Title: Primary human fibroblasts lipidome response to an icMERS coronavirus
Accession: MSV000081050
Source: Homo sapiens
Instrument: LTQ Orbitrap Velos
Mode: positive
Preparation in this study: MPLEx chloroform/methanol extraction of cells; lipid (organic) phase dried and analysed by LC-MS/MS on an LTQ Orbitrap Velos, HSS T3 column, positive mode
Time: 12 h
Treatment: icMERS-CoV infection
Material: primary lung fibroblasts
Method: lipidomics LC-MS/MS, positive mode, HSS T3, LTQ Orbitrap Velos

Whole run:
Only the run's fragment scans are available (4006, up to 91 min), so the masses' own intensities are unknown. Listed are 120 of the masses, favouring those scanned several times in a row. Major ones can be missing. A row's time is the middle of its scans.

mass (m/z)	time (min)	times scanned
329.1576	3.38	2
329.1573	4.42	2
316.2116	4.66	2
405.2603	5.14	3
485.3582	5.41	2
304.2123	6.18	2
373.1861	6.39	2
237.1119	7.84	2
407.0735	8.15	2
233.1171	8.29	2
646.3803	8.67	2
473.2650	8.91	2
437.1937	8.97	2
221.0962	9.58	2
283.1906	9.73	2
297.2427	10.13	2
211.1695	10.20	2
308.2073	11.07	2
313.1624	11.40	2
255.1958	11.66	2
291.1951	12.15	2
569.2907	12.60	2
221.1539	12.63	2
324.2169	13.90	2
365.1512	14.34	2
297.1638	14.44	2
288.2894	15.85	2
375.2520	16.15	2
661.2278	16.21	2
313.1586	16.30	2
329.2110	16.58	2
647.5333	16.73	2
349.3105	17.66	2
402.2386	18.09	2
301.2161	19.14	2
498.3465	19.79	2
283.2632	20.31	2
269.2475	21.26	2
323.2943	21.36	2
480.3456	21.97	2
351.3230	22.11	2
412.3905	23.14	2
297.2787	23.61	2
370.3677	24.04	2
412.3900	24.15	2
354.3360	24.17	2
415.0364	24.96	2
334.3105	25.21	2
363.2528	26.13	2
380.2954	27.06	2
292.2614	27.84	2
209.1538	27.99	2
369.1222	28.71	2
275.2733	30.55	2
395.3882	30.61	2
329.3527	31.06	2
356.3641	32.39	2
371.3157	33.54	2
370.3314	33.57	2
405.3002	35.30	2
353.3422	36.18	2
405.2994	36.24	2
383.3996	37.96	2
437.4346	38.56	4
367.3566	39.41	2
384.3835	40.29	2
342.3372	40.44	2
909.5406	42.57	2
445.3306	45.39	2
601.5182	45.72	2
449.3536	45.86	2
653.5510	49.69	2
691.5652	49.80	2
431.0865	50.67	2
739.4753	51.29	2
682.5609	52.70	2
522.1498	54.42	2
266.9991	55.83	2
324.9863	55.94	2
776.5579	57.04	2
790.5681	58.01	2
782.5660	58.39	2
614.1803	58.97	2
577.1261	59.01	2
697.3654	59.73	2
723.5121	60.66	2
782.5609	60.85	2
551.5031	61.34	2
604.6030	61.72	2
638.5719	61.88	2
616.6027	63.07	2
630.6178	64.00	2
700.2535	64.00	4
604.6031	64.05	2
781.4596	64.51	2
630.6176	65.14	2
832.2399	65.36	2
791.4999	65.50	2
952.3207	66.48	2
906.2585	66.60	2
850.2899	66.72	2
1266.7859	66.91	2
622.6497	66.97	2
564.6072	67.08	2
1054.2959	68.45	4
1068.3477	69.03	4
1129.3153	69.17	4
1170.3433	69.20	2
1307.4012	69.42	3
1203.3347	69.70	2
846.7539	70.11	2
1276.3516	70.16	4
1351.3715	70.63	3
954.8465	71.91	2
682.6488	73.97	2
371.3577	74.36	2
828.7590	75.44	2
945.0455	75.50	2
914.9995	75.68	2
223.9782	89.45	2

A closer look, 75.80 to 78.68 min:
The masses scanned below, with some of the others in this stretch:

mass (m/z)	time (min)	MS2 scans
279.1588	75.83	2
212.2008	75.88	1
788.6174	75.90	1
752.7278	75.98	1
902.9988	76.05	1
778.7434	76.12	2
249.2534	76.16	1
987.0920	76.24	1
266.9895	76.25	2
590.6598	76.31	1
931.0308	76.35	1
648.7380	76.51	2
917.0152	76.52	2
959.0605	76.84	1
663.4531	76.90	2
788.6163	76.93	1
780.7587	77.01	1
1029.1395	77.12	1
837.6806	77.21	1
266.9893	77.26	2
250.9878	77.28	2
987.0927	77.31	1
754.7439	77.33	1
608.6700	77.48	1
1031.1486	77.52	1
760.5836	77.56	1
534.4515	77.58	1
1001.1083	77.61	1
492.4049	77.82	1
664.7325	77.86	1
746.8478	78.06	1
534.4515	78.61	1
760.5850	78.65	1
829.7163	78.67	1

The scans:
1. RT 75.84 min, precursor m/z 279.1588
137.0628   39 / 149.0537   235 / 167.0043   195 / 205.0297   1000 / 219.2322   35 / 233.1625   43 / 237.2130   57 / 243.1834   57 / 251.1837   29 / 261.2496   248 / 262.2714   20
The ion is C16H23O4+. This scan alone may not settle the call. Much of the strong signal is not assigned to this ion.

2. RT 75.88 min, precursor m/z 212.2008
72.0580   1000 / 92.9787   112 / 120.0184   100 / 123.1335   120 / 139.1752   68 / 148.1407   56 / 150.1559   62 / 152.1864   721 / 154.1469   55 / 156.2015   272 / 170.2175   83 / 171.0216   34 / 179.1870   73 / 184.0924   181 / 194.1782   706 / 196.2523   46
Tentative composition C13H26NO+. Much of the strong signal is not assigned to this ion.

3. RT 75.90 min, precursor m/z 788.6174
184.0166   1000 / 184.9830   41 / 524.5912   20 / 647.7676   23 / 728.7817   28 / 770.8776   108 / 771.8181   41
Tentative composition C44H87NO8P+.
Assigned peaks: 184.0166 = C7H7NO3P+

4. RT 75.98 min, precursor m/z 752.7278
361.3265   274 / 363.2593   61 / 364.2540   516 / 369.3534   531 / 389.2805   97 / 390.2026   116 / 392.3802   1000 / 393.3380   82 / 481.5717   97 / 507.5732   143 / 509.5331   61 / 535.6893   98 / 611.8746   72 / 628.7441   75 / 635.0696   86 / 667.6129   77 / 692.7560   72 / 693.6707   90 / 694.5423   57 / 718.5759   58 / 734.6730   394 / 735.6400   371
[M+NH4]+ of CE 24:1, C51H90O2 (rule-based lipid annotation).

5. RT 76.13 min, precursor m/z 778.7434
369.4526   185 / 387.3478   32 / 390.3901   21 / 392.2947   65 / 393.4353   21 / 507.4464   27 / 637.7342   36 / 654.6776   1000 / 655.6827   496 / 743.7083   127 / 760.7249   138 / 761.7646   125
Tentative composition C53H96NO2+. Much of the strong signal is not assigned to this ion.

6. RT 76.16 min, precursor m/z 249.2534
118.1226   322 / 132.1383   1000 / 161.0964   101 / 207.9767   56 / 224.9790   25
Fragments with one fitting formula: 132.1383 C7H18NO+, 118.1226 C6H16NO+. No confident formula. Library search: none.

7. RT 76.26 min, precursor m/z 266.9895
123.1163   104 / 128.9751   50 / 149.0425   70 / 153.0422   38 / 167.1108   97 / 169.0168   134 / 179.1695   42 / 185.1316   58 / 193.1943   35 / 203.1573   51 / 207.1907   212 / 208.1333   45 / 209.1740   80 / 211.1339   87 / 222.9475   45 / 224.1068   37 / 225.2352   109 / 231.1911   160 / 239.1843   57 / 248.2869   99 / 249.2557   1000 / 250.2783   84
Likely inorganic or metal-containing ion. This scan alone may not settle the call.

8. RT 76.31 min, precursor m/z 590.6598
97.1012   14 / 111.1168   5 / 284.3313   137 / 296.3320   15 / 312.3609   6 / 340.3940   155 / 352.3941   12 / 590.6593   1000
The ion is C41H84N+. Likely class: Organonitrogen compounds.
Assigned peaks: 97.1012 = C7H13+ | 284.3313 = C19H42N+ | 296.3320 = C20H42N+ | 340.3940 = C23H50N+ | 352.3941 = C24H50N+ | 590.6593 = precursor
Structure candidates for C41H84N [M]+, most likely first: [(Z)-docos-13-enyl]-heptadecyl-dimethylazanium, CCCCCCCCC=CCCCCCCCCCCCC[N+](C)(C)CCCCCCCCCCCCCCCCC: 20% | something else: 80%

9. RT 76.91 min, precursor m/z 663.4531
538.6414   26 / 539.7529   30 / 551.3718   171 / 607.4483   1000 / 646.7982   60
The ion is C42H64O4P+. This scan alone may not settle the call. Much of the strong signal is not assigned to this ion.

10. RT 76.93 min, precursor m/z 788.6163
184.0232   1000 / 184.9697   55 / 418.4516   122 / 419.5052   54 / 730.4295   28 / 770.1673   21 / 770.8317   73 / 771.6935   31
Probably PC 36:1, C44H86NO8P, as [M+H]+. This scan alone may not settle the call.
Assigned peaks: 184.0232 = C7H6NO5+

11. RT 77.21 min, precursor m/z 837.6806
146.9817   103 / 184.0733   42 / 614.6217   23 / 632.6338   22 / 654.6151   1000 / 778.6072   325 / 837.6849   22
Probably SM 42:1;O2, C47H95N2O6P, as [M+Na]+.
Assigned peaks: 146.9817 = C2H5NaO4P+ | 654.6151 = C42H81NNaO2+ | 778.6072 = C44H86NNaO6P+ loss of C3H9N | 837.6849 = precursor

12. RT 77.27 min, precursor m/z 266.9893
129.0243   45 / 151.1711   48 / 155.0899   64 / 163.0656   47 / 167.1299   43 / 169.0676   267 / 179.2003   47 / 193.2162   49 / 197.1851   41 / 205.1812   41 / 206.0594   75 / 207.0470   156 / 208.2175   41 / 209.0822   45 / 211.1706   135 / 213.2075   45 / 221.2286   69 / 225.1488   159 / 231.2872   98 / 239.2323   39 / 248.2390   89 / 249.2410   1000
Likely inorganic or metal-containing ion. This scan alone may not settle the call.

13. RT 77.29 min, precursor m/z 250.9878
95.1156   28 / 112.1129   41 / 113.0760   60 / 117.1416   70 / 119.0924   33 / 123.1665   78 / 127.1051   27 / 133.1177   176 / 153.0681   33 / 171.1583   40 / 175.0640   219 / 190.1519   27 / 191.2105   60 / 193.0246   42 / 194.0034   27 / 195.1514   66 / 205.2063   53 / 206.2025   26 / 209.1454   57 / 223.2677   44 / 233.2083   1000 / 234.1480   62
Likely inorganic or metal-containing ion. This scan alone may not settle the call.

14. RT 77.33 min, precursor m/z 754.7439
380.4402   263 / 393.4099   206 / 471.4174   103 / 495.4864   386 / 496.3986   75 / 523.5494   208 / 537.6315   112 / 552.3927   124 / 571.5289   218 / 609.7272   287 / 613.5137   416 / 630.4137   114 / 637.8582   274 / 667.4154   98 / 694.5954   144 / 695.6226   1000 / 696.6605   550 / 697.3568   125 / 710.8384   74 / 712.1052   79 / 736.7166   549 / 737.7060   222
Tentative composition C51H96NO2+. Much of the strong signal is not assigned to this ion.

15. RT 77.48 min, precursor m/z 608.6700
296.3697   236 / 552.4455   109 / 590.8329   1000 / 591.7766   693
Likely inorganic or metal-containing ion.

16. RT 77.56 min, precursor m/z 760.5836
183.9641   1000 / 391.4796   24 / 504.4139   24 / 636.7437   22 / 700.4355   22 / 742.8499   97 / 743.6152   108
Tentative composition C42H83NO8P+. This scan alone may not settle the call.
Assigned peaks: 183.9641 = C2H3NO7P+

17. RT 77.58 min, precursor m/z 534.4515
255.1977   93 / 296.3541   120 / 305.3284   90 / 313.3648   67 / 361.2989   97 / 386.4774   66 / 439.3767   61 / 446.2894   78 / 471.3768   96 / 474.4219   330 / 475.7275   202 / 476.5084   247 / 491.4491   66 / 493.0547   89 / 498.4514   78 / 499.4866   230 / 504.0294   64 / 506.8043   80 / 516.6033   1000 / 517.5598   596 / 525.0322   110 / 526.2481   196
Tentative composition C33H60NO4+.

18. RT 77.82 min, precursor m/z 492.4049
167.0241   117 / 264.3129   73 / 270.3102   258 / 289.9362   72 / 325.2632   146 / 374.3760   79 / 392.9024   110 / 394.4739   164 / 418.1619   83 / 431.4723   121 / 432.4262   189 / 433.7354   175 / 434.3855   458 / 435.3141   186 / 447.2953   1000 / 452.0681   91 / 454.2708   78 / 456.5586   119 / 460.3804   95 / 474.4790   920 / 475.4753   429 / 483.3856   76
Tentative composition C30H54NO4+. This scan alone may not settle the call. Much of the strong signal is not assigned to this ion.

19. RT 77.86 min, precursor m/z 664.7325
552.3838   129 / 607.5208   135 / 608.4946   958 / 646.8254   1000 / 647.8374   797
Likely inorganic or metal-containing ion.

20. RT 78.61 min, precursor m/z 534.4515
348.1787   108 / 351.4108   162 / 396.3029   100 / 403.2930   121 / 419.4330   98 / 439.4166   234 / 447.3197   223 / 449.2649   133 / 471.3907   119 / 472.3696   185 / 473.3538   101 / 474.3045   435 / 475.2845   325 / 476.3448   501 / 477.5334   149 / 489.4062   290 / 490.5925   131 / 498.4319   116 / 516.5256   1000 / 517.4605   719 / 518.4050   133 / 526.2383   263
Losses from the precursor: 2 H2O to 498.4319. No confident formula. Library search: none.

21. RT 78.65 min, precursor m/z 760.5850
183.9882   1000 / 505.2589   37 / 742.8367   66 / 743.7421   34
The ion is C42H83NO8P+.

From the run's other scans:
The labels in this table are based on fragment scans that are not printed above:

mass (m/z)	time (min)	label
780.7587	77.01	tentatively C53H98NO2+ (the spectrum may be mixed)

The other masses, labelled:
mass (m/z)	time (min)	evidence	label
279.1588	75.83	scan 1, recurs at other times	probably C16H23O4+ (the spectrum may be mixed) (perhaps background, or a peak's tail)
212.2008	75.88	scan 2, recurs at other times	tentatively C13H26NO+ (the spectrum may be mixed) (perhaps background, or a peak's tail)
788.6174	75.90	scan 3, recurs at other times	tentatively C44H87NO8P+ (perhaps background, or a peak's tail)
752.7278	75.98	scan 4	CE 24:1, C51H90O2 [M+NH4]+
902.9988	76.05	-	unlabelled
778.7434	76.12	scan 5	tentatively C53H96NO2+ (the spectrum may be mixed)
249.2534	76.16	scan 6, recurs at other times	unlabelled (perhaps background, or a peak's tail)
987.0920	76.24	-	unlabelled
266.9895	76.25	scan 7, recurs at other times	probably an inorganic or metal-containing ion (perhaps background, or a peak's tail)
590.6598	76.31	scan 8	C41H84N+
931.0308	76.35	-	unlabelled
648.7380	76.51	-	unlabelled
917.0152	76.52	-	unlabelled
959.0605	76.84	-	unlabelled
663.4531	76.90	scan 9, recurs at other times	probably C42H64O4P+ (the spectrum may be mixed) (perhaps background, or a peak's tail)
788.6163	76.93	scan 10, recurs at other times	likely PC 36:1, C44H86NO8P [M+H]+ (perhaps background, or a peak's tail)
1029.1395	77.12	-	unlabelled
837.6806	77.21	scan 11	likely SM 42:1;O2, C47H95N2O6P [M+Na]+
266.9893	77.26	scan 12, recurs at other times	probably an inorganic or metal-containing ion (perhaps background, or a peak's tail)
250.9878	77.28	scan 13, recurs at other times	probably an inorganic or metal-containing ion (perhaps background, or a peak's tail)
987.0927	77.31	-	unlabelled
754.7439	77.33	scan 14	tentatively C51H96NO2+ (the spectrum may be mixed)
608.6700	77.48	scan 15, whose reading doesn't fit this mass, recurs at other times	unlabelled (perhaps background, or a peak's tail)
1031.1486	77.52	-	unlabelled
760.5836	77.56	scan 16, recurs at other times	tentatively C42H83NO8P+ (perhaps background, or a peak's tail)
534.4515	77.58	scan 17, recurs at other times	tentatively C33H60NO4+ (perhaps background, or a peak's tail)
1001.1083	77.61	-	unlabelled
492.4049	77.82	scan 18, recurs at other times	tentatively C30H54NO4+ (the spectrum may be mixed) (perhaps background, or a peak's tail)
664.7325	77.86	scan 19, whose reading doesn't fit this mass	unlabelled
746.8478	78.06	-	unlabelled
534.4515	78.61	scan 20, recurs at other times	unlabelled (perhaps background, or a peak's tail)
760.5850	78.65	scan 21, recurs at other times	probably C42H83NO8P+ (perhaps background, or a peak's tail)
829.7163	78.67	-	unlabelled